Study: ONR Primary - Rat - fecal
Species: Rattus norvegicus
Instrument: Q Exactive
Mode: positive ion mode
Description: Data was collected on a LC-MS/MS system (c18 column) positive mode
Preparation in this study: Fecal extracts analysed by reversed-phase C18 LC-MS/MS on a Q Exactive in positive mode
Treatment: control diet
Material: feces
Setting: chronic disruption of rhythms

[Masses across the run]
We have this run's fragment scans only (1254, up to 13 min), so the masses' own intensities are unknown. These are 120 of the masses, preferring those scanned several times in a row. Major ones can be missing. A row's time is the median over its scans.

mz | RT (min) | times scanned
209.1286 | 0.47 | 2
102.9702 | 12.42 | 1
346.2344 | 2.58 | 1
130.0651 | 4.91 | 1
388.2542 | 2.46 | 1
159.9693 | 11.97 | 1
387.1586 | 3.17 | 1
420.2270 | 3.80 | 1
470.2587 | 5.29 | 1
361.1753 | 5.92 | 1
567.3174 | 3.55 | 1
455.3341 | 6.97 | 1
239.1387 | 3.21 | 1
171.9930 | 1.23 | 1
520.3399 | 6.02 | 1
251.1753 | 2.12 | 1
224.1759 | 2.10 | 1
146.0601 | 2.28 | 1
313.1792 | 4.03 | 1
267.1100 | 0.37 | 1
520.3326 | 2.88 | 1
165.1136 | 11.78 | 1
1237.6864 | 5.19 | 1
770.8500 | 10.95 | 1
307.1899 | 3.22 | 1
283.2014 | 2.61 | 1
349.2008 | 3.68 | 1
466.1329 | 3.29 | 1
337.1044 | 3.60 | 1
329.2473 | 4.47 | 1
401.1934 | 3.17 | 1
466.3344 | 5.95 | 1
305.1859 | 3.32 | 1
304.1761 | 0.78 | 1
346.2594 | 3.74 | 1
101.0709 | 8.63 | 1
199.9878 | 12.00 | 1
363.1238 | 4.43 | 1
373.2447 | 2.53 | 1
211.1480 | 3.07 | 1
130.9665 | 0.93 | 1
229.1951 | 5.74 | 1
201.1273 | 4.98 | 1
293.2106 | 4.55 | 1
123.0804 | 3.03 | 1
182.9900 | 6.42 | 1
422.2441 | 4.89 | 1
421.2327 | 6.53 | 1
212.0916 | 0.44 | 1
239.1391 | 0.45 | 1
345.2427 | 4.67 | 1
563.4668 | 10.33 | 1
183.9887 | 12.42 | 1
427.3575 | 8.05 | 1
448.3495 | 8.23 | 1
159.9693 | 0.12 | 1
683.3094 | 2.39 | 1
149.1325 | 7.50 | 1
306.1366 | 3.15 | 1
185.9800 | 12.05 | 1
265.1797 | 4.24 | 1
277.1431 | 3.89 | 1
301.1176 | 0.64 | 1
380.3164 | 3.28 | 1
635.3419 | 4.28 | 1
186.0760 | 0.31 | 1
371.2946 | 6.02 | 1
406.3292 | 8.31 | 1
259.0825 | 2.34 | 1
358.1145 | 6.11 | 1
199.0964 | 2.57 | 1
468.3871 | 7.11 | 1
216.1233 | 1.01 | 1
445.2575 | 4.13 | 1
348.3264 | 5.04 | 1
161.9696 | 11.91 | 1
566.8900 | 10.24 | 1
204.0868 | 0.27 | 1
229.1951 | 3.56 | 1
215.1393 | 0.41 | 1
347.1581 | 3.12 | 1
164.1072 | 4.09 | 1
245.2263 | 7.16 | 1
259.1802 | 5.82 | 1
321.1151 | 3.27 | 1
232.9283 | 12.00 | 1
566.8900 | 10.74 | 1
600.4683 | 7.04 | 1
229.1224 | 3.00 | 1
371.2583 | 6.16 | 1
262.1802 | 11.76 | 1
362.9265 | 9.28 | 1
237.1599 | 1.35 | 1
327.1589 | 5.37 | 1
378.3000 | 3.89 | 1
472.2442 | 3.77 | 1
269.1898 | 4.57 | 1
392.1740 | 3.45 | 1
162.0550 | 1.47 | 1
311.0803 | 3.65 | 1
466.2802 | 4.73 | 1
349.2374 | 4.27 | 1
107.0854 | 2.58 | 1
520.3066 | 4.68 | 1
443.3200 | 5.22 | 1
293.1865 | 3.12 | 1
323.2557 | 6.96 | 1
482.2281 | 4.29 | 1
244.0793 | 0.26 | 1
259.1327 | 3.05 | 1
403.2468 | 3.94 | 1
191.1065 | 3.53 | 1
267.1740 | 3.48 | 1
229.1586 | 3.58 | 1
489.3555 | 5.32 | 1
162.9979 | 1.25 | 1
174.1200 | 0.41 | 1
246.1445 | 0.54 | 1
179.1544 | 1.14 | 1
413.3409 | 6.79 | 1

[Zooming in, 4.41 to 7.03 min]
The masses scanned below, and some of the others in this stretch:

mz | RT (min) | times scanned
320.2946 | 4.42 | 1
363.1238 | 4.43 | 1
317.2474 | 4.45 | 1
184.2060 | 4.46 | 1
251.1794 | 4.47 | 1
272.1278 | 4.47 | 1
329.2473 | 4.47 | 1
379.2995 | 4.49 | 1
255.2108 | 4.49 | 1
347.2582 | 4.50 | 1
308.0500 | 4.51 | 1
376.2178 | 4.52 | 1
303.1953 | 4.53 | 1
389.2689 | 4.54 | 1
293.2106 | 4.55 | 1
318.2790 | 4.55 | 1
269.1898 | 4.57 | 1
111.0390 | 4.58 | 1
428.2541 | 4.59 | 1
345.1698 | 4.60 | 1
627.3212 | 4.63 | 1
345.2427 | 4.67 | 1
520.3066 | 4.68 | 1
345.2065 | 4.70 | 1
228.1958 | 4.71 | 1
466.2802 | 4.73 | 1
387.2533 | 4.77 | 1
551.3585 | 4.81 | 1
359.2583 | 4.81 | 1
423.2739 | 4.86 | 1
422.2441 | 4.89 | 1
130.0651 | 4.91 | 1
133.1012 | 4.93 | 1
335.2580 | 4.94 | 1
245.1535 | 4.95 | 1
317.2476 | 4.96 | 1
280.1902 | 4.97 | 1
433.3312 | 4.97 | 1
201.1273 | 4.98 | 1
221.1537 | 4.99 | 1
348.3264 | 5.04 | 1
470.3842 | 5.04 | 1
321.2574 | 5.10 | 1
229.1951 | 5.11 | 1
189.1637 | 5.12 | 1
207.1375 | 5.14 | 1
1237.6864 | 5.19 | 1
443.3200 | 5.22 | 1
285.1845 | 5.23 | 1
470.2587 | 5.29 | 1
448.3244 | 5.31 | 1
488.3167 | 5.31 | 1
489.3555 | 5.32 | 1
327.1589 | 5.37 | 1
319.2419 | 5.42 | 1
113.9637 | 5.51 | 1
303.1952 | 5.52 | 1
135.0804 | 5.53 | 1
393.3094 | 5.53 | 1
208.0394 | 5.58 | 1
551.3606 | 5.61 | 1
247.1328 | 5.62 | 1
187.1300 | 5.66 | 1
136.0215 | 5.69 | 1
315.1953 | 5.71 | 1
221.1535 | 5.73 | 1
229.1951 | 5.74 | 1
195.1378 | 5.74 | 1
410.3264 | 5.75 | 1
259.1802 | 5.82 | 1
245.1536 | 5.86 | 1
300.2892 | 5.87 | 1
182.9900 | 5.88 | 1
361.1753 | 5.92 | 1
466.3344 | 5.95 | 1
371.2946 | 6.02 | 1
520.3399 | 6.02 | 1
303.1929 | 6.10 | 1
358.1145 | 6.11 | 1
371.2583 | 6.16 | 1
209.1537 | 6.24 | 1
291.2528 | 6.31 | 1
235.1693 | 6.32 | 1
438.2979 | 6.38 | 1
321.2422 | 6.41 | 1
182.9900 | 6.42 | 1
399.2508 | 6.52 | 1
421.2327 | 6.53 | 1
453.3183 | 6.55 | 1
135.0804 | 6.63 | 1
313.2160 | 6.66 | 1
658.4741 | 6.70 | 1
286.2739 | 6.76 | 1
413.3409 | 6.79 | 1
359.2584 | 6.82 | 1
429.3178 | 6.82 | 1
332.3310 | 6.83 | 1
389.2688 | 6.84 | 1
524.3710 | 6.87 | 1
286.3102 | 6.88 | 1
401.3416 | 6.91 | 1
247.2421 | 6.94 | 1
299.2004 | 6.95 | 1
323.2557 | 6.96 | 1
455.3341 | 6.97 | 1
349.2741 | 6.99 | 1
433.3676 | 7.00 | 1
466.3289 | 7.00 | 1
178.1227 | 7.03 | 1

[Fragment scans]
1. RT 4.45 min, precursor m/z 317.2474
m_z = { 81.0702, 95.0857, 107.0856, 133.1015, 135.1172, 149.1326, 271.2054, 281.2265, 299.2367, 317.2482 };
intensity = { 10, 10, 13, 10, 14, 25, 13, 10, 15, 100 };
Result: Ion formula C21H33O2+; adduct and structure open. A better scan would help confirm this. Confidence 0.98.
Peak formulas, by exact mass: m/z 81.0702 C6H9+ | m/z 95.0857 C7H11+ | m/z 107.0856 C8H11+ | m/z 133.1015 C10H13+ | m/z 135.1172 C10H15+ | m/z 149.1326 C11H17+ | m/z 271.2054 C19H27O+ (C2H6O lost) | m/z 281.2265 C21H29+ (2 H2O lost) | m/z 299.2367 C21H31O+ (H2O lost) | m/z 317.2482 precursor
Chance of each structure for C21H32O2 [M+H]+: pregnenolone, CC(=O)C1CCC2C3CC=C4CC(O)CCC4(C)C3CCC12C 0.48 | 3-Ethynyl-5alpha-androstane-3beta,17beta-diol, C#CC1(O)CCC2(C)C(CCC3C4CCC(O)C4(C)CCC32)C1 0.07 | pregn-20-yne-3,17-diol, (3alpha,5beta,17alpha)-, C#CC1(O)CCC2C3CCC4CC(O)CCC4(C)C3CCC21C 0.05 | CC(=O)OC1CCC2(C)C(CCC3C4CCC(C)=C4CCC32)C1 0.03 | not listed 0.37

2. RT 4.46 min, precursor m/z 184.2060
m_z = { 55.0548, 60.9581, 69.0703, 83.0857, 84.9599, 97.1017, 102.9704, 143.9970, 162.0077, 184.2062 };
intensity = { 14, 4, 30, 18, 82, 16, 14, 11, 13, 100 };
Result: Ion formula C12H26N+; adduct and structure open.

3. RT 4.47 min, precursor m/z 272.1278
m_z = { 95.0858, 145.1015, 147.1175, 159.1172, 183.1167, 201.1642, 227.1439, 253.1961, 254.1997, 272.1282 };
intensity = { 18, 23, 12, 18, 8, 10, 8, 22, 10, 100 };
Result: Ion formula probably C16H18NO3+. Confidence 0.81.
Peak formulas, by exact mass: m/z 95.0858 C7H11+ | m/z 145.1015 C11H13+ | m/z 147.1175 C11H15+ | m/z 159.1172 C12H15+ | m/z 183.1167 C14H15+ (C2H3NO3 lost) | m/z 272.1282 precursor

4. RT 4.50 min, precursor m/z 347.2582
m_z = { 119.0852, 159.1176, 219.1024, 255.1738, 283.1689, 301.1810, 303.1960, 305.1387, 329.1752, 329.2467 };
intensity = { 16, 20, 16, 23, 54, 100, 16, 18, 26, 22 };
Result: Ion formula probably C22H35O3+.

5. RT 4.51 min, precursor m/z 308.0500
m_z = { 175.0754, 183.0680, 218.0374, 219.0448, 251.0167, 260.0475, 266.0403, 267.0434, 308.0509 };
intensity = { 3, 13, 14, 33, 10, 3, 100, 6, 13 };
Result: Mass differences fit C2H2O to 266.0403. Candidate ion formulas, none certain: C15H15ClNO2S+, score 0.80. Top candidate: [M+H]+ of C15H14ClNO2S. Under C15H15ClNO2S+: peaks explained: 266.0403 C13H13ClNOS+, 218.0374 C12H9ClNO+. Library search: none.

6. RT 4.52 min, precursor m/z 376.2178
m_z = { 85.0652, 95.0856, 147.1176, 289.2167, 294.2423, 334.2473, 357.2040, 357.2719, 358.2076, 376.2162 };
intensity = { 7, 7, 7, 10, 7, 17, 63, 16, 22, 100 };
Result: Ion formula C20H32NaO5+; adduct and structure open. The selected precursor is its M+1 isotope peak. Confidence 0.90.

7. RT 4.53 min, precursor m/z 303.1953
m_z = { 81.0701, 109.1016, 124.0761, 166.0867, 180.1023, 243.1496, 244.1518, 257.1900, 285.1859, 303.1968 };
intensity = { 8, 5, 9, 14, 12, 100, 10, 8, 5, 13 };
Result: Ion formula probably C19H27O3+. A better scan would help confirm this. Much of the strong signal is not assigned to this ion.

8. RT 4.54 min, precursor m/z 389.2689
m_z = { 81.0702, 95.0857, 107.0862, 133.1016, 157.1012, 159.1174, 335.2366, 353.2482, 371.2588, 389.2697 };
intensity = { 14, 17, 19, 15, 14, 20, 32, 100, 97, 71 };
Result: Likely formula C24H40O6 ([M+H-2H2O]+, ion C24H37O4+). Confidence 0.81. Likely class: Steroids and steroid derivatives.
Peak formulas, by exact mass: m/z 81.0702 C6H9+ | m/z 95.0857 C7H11+ | m/z 107.0862 C8H11+ | m/z 133.1016 C10H13+ | m/z 157.1012 C12H13+ | m/z 159.1174 C12H15+ | m/z 335.2366 C24H31O+ (3 H2O lost) | m/z 353.2482 C24H33O2+ (2 H2O lost) | m/z 371.2588 C24H35O3+ (H2O lost) | m/z 389.2697 precursor
Chance of each structure: 3beta,7alpha,12alpha-Trihydroxychol-5-en-24-oic Acid, CC(CCC(=O)O)C1CCC2C3C(O)C=C4CC(O)CCC4(C)C3CC(O)C12C as [M+H-H2O]+ 0.11 | CC(CCC(=O)O)C1CCC2C3C(O)C(O)C4CC(O)CCC4(C)C3CC(O)C12C as [M+H-2H2O]+ 0.05 | CC(CCC(=O)O)C1CCC2C3C(=O)C(O)C4CC(O)CCC4(C)C3CCC12C as [M+H-H2O]+ 0.04 | not listed 0.80

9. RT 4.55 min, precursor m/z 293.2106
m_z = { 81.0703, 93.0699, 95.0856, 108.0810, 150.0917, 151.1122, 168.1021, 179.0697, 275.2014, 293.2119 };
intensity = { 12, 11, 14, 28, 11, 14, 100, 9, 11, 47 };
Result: Ion formula C18H29O3+; adduct and structure open. Much of the strong signal is not assigned to this ion.

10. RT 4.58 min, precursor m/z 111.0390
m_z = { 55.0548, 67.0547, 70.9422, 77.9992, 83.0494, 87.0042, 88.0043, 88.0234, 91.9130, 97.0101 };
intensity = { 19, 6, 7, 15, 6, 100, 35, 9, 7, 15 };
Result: No confident formula. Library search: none.

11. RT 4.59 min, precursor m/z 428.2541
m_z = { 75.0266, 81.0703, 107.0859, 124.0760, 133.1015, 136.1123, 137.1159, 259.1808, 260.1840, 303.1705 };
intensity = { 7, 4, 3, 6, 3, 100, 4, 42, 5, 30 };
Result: Candidate ion formulas, none certain: C24H34N3O4+, score 0.57. Top candidate: [M+H]+ of C24H33N3O4. Under C24H34N3O4+: fragment formulas: 303.1705 C17H23N2O3+, 259.1808 C16H23N2O+, 136.1123 C9H14N+, 124.0760 C7H10NO+. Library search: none.

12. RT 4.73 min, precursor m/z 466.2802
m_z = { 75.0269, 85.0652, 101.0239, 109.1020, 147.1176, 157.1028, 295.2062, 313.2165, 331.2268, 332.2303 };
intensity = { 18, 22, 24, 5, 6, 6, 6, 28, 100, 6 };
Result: Likely formula C25H36O7 ([M+NH4]+, ion C25H40NO7+). Confidence 0.95. Likely class: Steroids and steroid derivatives.
Peak formulas, by exact mass: m/z 85.0652 C5H9O+ | m/z 101.0239 C4H5O3+ | m/z 109.1020 C8H13+ | m/z 147.1176 C11H15+ | m/z 313.2165 C21H29O2+ | m/z 331.2268 C21H31O3+

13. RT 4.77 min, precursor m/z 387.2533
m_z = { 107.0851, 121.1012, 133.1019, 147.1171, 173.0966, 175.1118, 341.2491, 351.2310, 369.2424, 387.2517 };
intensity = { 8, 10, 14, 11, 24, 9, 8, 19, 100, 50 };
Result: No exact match. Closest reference: 12-Ketolithocholic acid, CC(CCC(=O)O)C1CCC2C3CCC4CC(O)CCC4(C)C3CC(=O)C12C ([M+H-H2O]+ 373.2737), shifted by +13.9793 (+O -H2). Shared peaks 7, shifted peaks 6. That gives C24H35O4+. Treat the relationship as a lead only.
Peak formulas, by exact mass: m/z 107.0851 C8H11+ | m/z 121.1012 C9H13+ | m/z 133.1019 C10H13+ | m/z 147.1171 C11H15+ | m/z 173.0966 C12H13O+ | m/z 175.1118 C12H15O+ | m/z 341.2491 C23H33O2+ (CH2O2 lost) | m/z 351.2310 C24H31O2+ (2 H2O lost) | m/z 369.2424 C24H33O3+ (H2O lost) | m/z 387.2517 precursor

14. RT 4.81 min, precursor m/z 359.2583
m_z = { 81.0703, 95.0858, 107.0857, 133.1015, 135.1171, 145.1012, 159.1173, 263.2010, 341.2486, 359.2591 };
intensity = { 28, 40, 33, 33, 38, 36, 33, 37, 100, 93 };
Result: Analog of 9-acetyl-17-hydroxy-10,14-dimethyl-20-oxahexacyclo[11.9.0.0<2,10>.0<4,9>.0<14, 19>.0<19,21>]docosane (CC(=O)C12CCCCC1CC1C3CC4OC45CC(O)CCC5(C)C3CCC12C); mass difference -28.0313, -C2H4. 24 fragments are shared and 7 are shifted. Formula C23H34O3, [M+H]+. Treat the relationship as a lead only.
Peak formulas, by exact mass: m/z 81.0703 C6H9+ | m/z 95.0858 C7H11+ | m/z 107.0857 C8H11+ | m/z 133.1015 C10H13+ | m/z 135.1171 C10H15+ | m/z 145.1012 C11H13+ | m/z 159.1173 C12H15+ | m/z 341.2486 C23H33O2+ (H2O lost) | m/z 359.2591 precursor

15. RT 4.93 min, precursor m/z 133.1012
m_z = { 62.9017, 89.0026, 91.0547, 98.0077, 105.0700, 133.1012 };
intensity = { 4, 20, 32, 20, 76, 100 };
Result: Ion formula C10H13+; adduct and structure open. Confidence 1.00.
Peak formulas, by exact mass: m/z 91.0547 C7H7+ (C3H6 lost) | m/z 105.0700 C8H9+ (C2H4 lost) | m/z 133.1012 precursor

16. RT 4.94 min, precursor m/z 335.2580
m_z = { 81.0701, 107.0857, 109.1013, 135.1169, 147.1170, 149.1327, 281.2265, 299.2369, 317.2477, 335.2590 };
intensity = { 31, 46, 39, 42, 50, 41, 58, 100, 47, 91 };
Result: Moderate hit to 11-Keto-pregnanediol, CC(O)C1CCC2C3CCC4CC(O)CCC4(C)C3C(=O)CC12C; C21H34O3 as [M+H]+. The formula is firmer than the structure. (Lipids and lipid-like molecules / Steroids and steroid derivatives).
Peak formulas, by exact mass: m/z 107.0857 C8H11+ | m/z 109.1013 C8H13+ | m/z 135.1169 C10H15+ | m/z 147.1170 C11H15+ | m/z 149.1327 C11H17+ | m/z 281.2265 C21H29+ (3 H2O lost) | m/z 299.2369 C21H31O+ (2 H2O lost) | m/z 317.2477 C21H33O2+ (H2O lost) | m/z 335.2590 precursor

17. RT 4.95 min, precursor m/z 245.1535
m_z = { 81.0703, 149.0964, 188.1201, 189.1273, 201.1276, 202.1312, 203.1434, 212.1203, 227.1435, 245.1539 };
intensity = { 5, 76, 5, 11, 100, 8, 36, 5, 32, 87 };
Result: Ion formula C16H21O2+; adduct and structure open. Confidence 1.00. Likely class: Benzopyrans.
Peak formulas, by exact mass: m/z 81.0703 C6H9+ | m/z 149.0964 C10H13O+ (C6H8O lost) | m/z 189.1273 C13H17O+ (C3H4O lost) | m/z 201.1276 C14H17O+ (C2H4O lost) | m/z 203.1434 C14H19O+ (C2H2O lost) | m/z 227.1435 C16H19O+ (H2O lost) | m/z 245.1539 precursor

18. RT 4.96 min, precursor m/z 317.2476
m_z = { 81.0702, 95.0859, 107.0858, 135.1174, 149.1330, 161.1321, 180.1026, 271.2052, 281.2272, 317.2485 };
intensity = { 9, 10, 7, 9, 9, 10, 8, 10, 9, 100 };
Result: Elutes with scan 16, and the two masses fit one molecule, C21H34O3, as [M+H]+ there and [M+H-H2O]+ here. So this ion is probably C21H33O2+.
Peak formulas, by exact mass: m/z 81.0702 C6H9+ | m/z 95.0859 C7H11+ | m/z 107.0858 C8H11+ | m/z 135.1174 C10H15+ | m/z 149.1330 C11H17+ | m/z 161.1321 C12H17+ | m/z 271.2052 C19H27O+ (C2H6O lost) | m/z 281.2272 C21H29+ (2 H2O lost) | m/z 317.2485 precursor

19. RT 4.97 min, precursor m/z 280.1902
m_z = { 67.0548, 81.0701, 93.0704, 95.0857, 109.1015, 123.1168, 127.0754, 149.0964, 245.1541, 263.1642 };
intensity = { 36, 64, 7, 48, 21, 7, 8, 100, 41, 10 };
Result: Ion formula C16H26NO3+; adduct and structure open. Confidence 1.00.
Peak formulas, by exact mass: m/z 67.0548 C5H7+ | m/z 81.0701 C6H9+ | m/z 93.0704 C7H9+ | m/z 95.0857 C7H11+ | m/z 109.1015 C8H13+ | m/z 123.1168 C9H15+ | m/z 127.0754 C7H11O2+ | m/z 149.0964 C10H13O+ | m/z 245.1541 C16H21O2+ (H2O + NH3 lost) | m/z 263.1642 C16H23O3+ (NH3 lost)

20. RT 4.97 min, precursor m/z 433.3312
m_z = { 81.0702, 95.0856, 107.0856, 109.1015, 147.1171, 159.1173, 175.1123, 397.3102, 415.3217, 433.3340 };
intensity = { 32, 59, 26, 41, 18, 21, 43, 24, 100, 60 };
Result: Ion formula C27H45O4+; adduct and structure open. Confidence 1.00. Likely class: Steroids and steroid derivatives.
Peak formulas, by exact mass: m/z 81.0702 C6H9+ | m/z 95.0856 C7H11+ | m/z 107.0856 C8H11+ | m/z 109.1015 C8H13+ | m/z 147.1171 C11H15+ | m/z 159.1173 C12H15+ | m/z 175.1123 C12H15O+ | m/z 397.3102 C27H41O2+ (2 H2O lost) | m/z 415.3217 C27H43O3+ (H2O lost) | m/z 433.3340 precursor

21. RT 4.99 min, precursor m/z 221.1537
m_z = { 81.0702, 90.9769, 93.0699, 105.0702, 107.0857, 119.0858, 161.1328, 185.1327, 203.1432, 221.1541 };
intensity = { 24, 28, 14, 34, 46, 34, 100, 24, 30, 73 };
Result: Likely formula C14H20O2 ([M+H]+, ion C14H21O2+). Confidence 0.82.
Peak formulas, by exact mass: m/z 81.0702 C6H9+ | m/z 93.0699 C7H9+ | m/z 105.0702 C8H9+ | m/z 107.0857 C8H11+ | m/z 119.0858 C9H11+ | m/z 161.1328 C12H17+ (C2H4O2 lost) | m/z 185.1327 C14H17+ (2 H2O lost) | m/z 203.1432 C14H19O+ (H2O lost) | m/z 221.1541 precursor

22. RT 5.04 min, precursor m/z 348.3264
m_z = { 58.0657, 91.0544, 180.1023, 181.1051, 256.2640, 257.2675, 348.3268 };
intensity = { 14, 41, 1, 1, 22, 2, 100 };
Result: Ion formula C23H42NO+; adduct and structure open. Confidence 1.00. Likely class: Benzene and substituted derivatives.
Peak formulas, by exact mass: m/z 58.0657 C3H8N+ | m/z 91.0544 C7H7+ | m/z 256.2640 C16H34NO+ (C7H8 lost) | m/z 348.3268 precursor

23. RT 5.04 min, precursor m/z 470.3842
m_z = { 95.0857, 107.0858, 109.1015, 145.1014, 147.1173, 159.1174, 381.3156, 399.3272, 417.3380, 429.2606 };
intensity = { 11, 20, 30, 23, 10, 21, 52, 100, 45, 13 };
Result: Level 3: related to the [M+NH4]+ ion of trihydroxycholestanoic acid, CC(CCCC(C)C1CCC2C3C(O)CC4CC(O)CCC4(C)C3CC(O)C12C)C(=O)O, with +H2 (+2.0157 Da). 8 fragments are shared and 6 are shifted. Likely C27H48O5, observed as [M+NH4]+. Treat the relationship as a lead only.
Peak formulas, by exact mass: m/z 95.0857 C7H11+ | m/z 107.0858 C8H11+ | m/z 109.1015 C8H13+ | m/z 145.1014 C11H13+ | m/z 147.1173 C11H15+ | m/z 159.1174 C12H15+ | m/z 381.3156 C27H41O+ | m/z 399.3272 C27H43O2+ | m/z 417.3380 C27H45O3+ (2 H2O + NH3 lost)

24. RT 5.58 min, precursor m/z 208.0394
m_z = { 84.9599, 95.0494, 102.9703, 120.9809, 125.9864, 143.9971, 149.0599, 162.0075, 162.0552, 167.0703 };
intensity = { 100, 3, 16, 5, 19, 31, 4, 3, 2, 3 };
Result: Likely inorganic or metal-containing ion. Confidence 0.80.

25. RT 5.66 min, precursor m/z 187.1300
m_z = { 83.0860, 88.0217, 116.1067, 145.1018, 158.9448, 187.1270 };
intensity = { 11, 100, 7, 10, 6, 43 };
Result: No confident formula. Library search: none.

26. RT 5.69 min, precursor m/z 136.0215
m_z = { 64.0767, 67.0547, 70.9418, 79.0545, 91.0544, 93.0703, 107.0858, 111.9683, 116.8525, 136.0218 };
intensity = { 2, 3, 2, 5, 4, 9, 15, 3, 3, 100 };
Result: Ion formula probably C7H6NS+. A better scan would help confirm this.

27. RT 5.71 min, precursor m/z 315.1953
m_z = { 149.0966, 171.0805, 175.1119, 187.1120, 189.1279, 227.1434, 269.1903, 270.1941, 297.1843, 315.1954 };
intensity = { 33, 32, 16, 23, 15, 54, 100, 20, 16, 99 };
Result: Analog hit: 9-hydroxy-1,4a-dimethyl-7-propan-2-yl-2,3,4,9,10,10a-hexahydrophenanthrene-1-carboxylic acid | CC(C)c1ccc2c(c1)C(O)CC1C(C)(C(=O)O)CCCC21C | [M+H-H2O]+ | delta +15.9949 | +O. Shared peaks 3, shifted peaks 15. That gives C20H27O3+. Treat the relationship as a lead only.
Peak formulas, by exact mass: m/z 149.0966 C10H13O+ | m/z 171.0805 C12H11O+ | m/z 175.1119 C12H15O+ | m/z 187.1120 C13H15O+ | m/z 189.1279 C13H17O+ | m/z 227.1434 C16H19O+ (C4H8O2 lost) | m/z 269.1903 C19H25O+ (CH2O2 lost) | m/z 297.1843 C20H25O2+ (H2O lost) | m/z 315.1954 precursor

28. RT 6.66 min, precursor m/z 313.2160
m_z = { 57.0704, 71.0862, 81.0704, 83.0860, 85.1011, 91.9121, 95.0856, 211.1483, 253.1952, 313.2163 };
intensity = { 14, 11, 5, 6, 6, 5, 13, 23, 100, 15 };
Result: Ion formula C21H29O2+; adduct and structure open. Confidence 1.00. Likely class: Prenol lipids.
Peak formulas, by exact mass: m/z 57.0704 C4H9+ | m/z 71.0862 C5H11+ | m/z 81.0704 C6H9+ | m/z 83.0860 C6H11+ | m/z 85.1011 C6H13+ | m/z 95.0856 C7H11+ | m/z 211.1483 C16H19+ | m/z 253.1952 C19H25+ (C2H4O2 lost) | m/z 313.2163 precursor

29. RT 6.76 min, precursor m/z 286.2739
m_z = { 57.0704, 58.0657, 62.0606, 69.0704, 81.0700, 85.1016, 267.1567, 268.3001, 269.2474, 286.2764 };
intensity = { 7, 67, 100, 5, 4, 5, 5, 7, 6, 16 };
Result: Lipid: NAE 15:0 (C17H35NO2, [M+H]+).
Peak formulas, by exact mass: m/z 57.0704 C4H9+ | m/z 58.0657 C3H8N+ | m/z 62.0606 C2H8NO+ | m/z 69.0704 C5H9+ | m/z 85.1016 C6H13+ | m/z 269.2474 C17H33O2+ (NH3 lost) | m/z 286.2764 precursor

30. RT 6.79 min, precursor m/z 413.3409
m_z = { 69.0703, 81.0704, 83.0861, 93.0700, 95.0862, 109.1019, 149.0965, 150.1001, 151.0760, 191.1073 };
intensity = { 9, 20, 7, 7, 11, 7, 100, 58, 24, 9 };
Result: Ion formula C28H45O2+; adduct and structure open. Confidence 0.98.
Peak formulas, by exact mass: m/z 69.0703 C5H9+ | m/z 81.0704 C6H9+ | m/z 83.0861 C6H11+ | m/z 93.0700 C7H9+ | m/z 95.0862 C7H11+ | m/z 109.1019 C8H13+ | m/z 149.0965 C10H13O+ | m/z 151.0760 C9H11O2+ | m/z 191.1073 C12H15O2+

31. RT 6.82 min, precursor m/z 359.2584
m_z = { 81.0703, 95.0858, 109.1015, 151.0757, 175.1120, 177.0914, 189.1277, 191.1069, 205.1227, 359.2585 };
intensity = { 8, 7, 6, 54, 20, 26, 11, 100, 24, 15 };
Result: Ion formula C23H35O3+; adduct and structure open. Confidence 1.00.
Peak formulas, by exact mass: m/z 81.0703 C6H9+ | m/z 95.0858 C7H11+ | m/z 109.1015 C8H13+ | m/z 151.0757 C9H11O2+ | m/z 175.1120 C12H15O+ | m/z 177.0914 C11H13O2+ | m/z 189.1277 C13H17O+ | m/z 191.1069 C12H15O2+ | m/z 205.1227 C13H17O2+ | m/z 359.2585 precursor

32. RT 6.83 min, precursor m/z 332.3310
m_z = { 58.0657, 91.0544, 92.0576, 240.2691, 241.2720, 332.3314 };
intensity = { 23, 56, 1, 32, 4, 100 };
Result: Ion formula C23H42N+; adduct and structure open. Confidence 1.00. Likely class: Benzene and substituted derivatives.
Peak formulas, by exact mass: m/z 58.0657 C3H8N+ | m/z 91.0544 C7H7+ | m/z 240.2691 C16H34N+ (C7H8 lost) | m/z 332.3314 precursor

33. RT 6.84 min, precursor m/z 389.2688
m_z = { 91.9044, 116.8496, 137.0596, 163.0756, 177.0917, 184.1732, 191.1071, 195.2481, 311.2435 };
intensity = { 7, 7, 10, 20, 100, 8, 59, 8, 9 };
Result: Ion formula C24H37O4+; adduct and structure open. Confidence 0.96.
Peak formulas, by exact mass: m/z 137.0596 C8H9O2+ | m/z 163.0756 C10H11O2+ | m/z 177.0917 C11H13O2+ | m/z 191.1071 C12H15O2+

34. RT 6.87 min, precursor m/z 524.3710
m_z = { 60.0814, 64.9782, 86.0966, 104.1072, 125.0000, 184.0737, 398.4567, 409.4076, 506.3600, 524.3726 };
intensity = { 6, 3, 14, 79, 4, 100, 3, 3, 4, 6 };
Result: LPC 18:0, C26H54NO7P, [M+H]+; lysophosphatidylcholine by its class-specific fragments.
Peak formulas, by exact mass: m/z 60.0814 C3H10N+ | m/z 86.0966 C5H12N+ | m/z 104.1072 C5H14NO+ | m/z 125.0000 C2H6O4P+ | m/z 184.0737 C5H15NO4P+ | m/z 524.3726 precursor

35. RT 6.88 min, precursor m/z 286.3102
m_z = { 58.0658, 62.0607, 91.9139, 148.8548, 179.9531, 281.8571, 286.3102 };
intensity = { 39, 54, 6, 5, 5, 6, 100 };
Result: Ion formula C18H40NO+; adduct and structure open. Confidence 0.99.
Peak formulas, by exact mass: m/z 58.0658 C3H8N+ | m/z 62.0607 C2H8NO+ | m/z 286.3102 precursor

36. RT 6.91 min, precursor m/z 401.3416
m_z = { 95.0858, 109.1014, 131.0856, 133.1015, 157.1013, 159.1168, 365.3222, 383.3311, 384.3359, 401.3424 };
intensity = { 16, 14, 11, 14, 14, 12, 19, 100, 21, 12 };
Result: Ion formula C27H45O2+; adduct and structure open. Confidence 1.00. Likely class: Steroids and steroid derivatives.
Peak formulas, by exact mass: m/z 95.0858 C7H11+ | m/z 109.1014 C8H13+ | m/z 131.0856 C10H11+ | m/z 133.1015 C10H13+ | m/z 157.1013 C12H13+ | m/z 159.1168 C12H15+ | m/z 365.3222 C27H41+ (2 H2O lost) | m/z 383.3311 C27H43O+ (H2O lost) | m/z 401.3424 precursor

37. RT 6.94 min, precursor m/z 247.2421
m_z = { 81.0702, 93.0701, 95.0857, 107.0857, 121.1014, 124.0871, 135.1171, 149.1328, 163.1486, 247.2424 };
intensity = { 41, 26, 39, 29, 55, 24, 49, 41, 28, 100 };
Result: Ion formula C18H31+; adduct and structure open. Confidence 1.00.
Peak formulas, by exact mass: m/z 81.0702 C6H9+ | m/z 93.0701 C7H9+ | m/z 95.0857 C7H11+ | m/z 107.0857 C8H11+ | m/z 121.1014 C9H13+ | m/z 135.1171 C10H15+ | m/z 149.1328 C11H17+ (C7H14 lost) | m/z 163.1486 C12H19+ (C6H12 lost) | m/z 247.2424 precursor

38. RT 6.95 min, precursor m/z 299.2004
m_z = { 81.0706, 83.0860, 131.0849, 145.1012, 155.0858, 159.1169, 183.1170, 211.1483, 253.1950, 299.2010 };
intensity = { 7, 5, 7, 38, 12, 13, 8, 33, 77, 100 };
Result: Ion formula C20H27O2+; adduct and structure open. Confidence 1.00. Likely class: Prenol lipids.
Peak formulas, by exact mass: m/z 81.0706 C6H9+ | m/z 83.0860 C6H11+ | m/z 131.0849 C10H11+ | m/z 145.1012 C11H13+ | m/z 155.0858 C12H11+ | m/z 159.1169 C12H15+ | m/z 183.1170 C14H15+ | m/z 211.1483 C16H19+ (C4H8O2 lost) | m/z 253.1950 C19H25+ (CH2O2 lost) | m/z 299.2010 precursor

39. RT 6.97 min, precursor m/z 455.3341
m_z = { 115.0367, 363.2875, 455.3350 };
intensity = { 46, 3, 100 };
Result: Likely formula C24H48O6 ([M+Na]+, ion C24H48NaO6+). Confidence 1.00. Likely class: Fatty Acyls.
Peak formulas, by exact mass: m/z 115.0367 C3H8NaO3+ | m/z 363.2875 C21H40NaO3+ (C3H8O3 lost) | m/z 455.3350 precursor

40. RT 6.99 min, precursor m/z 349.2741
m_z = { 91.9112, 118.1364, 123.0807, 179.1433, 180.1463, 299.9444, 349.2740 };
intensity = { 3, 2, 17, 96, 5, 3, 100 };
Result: Likely formula C22H36O3 ([M+H]+, ion C22H37O3+). Confidence 0.95.
Peak formulas, by exact mass: m/z 123.0807 C8H11O+ | m/z 179.1433 C12H19O+ | m/z 349.2740 precursor
Chance of each structure for C22H36O3 [M+H]+: 12,15-Epoxy-13,14-dimethyleicosa-10,12,14-trienoic acid, CCCCCc1oc(C=CCCCCCCCCC(=O)O)c(C)c1C 0.50 | 10-(4-octylfuran-3-yl)dec-8-enoic acid, CCCCCCCCc1cocc1CC=CCCCCCCC(=O)O 0.04 | not listed 0.46

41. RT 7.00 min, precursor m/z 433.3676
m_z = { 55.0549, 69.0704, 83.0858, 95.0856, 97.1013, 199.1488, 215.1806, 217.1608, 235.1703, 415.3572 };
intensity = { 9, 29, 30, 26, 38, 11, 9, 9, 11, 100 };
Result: Ion formula probably C28H49O3+. Confidence 0.74.
Peak formulas, by exact mass: m/z 55.0549 C4H7+ | m/z 69.0704 C5H9+ | m/z 83.0858 C6H11+ | m/z 95.0856 C7H11+ | m/z 97.1013 C7H13+ | m/z 199.1488 C15H19+ | m/z 215.1806 C16H23+ | m/z 235.1703 C15H23O2+ | m/z 415.3572 C28H47O2+ (H2O lost)

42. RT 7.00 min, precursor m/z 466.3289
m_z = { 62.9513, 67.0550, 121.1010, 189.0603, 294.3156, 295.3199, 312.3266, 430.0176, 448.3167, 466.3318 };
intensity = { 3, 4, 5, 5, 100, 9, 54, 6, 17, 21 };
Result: Likely formula C23H48NO6P ([M+H]+, ion C23H49NO6P+). Confidence 0.95. Likely class: Glycerophospholipids.
Peak formulas, by exact mass: m/z 67.0550 C5H7+ | m/z 121.1010 C9H13+ | m/z 294.3156 C20H40N+ | m/z 312.3266 C20H42NO+ | m/z 466.3318 precursor
Chance of each structure for C23H48NO6P [M+H]+: CCCCCCCCC=CCCCCCCCCNCCOP(=O)(O)OCC(O)CO (in silico) 0.09 | not listed 0.91

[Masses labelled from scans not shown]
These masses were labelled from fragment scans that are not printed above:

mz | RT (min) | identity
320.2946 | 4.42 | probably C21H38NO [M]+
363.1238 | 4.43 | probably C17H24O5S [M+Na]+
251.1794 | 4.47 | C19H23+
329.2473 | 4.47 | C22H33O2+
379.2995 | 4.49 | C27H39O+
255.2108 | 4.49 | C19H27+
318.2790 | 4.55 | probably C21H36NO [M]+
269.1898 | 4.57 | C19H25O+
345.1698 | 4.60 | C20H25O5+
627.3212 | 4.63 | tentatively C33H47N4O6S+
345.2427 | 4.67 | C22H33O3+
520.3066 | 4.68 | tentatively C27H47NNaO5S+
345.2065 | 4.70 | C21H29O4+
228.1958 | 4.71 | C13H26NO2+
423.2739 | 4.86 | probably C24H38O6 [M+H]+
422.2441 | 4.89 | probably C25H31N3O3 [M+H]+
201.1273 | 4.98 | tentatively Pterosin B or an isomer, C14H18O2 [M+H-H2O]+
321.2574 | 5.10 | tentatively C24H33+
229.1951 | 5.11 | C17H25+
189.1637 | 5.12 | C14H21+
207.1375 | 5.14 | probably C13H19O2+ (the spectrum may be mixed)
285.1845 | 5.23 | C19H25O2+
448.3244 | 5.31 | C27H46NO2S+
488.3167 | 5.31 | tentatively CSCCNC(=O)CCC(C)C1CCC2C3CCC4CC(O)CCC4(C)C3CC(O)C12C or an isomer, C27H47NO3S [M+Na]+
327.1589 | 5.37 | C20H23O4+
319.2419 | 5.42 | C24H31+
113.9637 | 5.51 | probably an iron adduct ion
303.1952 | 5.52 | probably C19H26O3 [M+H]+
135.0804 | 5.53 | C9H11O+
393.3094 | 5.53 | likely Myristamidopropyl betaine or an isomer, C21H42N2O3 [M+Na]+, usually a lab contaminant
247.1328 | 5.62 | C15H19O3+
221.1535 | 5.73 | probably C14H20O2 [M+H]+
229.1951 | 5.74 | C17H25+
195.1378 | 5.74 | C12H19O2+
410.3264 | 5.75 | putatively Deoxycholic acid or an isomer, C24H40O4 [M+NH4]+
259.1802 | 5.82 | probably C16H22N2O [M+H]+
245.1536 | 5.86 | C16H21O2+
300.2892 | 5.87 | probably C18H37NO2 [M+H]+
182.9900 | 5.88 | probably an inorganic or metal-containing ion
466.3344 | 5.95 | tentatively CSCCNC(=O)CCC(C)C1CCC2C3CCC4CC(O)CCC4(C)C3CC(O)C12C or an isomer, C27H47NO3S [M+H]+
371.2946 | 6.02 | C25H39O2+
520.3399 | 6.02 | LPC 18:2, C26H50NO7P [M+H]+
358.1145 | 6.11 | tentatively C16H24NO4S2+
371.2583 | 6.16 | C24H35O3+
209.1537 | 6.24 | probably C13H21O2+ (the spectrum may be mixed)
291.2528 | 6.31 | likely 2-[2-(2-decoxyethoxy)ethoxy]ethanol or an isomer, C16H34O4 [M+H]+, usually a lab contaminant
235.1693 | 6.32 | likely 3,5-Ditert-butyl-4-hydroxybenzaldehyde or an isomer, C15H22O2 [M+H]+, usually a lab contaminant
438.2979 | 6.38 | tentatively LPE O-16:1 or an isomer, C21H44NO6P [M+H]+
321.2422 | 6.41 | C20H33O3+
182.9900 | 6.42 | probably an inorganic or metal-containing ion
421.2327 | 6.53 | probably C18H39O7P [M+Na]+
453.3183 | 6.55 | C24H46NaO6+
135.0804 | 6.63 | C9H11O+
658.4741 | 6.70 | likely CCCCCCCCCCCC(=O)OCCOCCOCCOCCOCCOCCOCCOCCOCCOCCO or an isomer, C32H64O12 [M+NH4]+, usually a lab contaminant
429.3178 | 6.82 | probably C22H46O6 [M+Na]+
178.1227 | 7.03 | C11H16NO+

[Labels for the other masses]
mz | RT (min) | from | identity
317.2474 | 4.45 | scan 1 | probably C21H33O2+
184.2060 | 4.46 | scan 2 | probably C12H26N+
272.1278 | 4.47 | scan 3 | tentatively C16H18NO3+
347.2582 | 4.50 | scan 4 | tentatively C22H35O3+
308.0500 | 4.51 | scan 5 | not assigned
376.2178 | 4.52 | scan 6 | perhaps an isotope peak of C20H32NaO5+
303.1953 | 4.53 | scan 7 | tentatively C19H27O3+ (the spectrum may be mixed)
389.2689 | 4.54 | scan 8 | probably C24H40O6 [M+H-2H2O]+
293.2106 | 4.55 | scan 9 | probably C18H29O3+ (the spectrum may be mixed)
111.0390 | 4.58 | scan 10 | not assigned
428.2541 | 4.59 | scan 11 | not assigned
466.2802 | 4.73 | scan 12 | probably C25H36O7 [M+NH4]+
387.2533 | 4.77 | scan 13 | C24H35O4+
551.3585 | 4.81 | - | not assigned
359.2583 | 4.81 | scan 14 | probably C23H34O3 [M+H]+
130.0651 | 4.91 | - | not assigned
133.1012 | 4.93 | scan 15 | C10H13+
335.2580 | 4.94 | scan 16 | tentatively 11-Keto-pregnanediol or an isomer, C21H34O3 [M+H]+
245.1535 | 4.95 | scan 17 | C16H21O2+
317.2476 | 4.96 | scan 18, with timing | probably [M+H-H2O]+ of the molecule that gives 335.2580 (tentatively 11-Keto-pregnanediol or an isomer)
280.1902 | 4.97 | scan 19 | C16H26NO3+
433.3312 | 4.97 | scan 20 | C27H45O4+
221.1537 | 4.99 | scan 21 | probably C14H20O2 [M+H]+
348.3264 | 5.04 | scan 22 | C23H42NO+
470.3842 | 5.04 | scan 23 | probably C27H48O5 [M+NH4]+
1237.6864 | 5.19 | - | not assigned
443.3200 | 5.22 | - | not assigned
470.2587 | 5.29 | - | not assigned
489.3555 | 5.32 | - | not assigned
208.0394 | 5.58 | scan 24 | probably an inorganic or metal-containing ion
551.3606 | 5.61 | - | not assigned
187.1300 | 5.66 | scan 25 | not assigned
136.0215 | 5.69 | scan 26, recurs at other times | tentatively C7H6NS+ (perhaps background, or a peak's tail)
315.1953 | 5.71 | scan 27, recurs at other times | C20H27O3+ (perhaps background, or a peak's tail)
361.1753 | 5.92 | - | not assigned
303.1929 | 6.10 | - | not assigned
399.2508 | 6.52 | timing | probably [M+H]+ of the molecule that gives 421.2327 (C18H39O7P)
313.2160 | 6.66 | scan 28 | C21H29O2+
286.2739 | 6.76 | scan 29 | NAE 15:0, C17H35NO2 [M+H]+
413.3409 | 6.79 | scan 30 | C28H45O2+
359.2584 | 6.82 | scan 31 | C23H35O3+
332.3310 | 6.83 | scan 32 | C23H42N+
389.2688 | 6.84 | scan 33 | C24H37O4+
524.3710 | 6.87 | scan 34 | LPC 18:0, C26H54NO7P [M+H]+
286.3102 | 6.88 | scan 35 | C18H40NO+
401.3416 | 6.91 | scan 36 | C27H45O2+
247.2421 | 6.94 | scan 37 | C18H31+
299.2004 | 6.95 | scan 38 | C20H27O2+
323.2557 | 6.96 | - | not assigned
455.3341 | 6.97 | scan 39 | probably C24H48O6 [M+Na]+
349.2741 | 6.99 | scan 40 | probably C22H36O3 [M+H]+
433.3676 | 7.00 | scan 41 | tentatively C28H49O3+
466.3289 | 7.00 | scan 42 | probably C23H48NO6P [M+H]+

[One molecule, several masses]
- At 4.94 min, 2 masses probably come from one molecule, tentatively 11-Keto-pregnanediol or an isomer (C21H34O3): 335.2580 [M+H]+ and 317.2476 [M+H-H2O]+.
- At 6.53 min, 2 masses probably come from one molecule, C18H39O7P: 421.2327 [M+Na]+ and 399.2508 [M+H]+.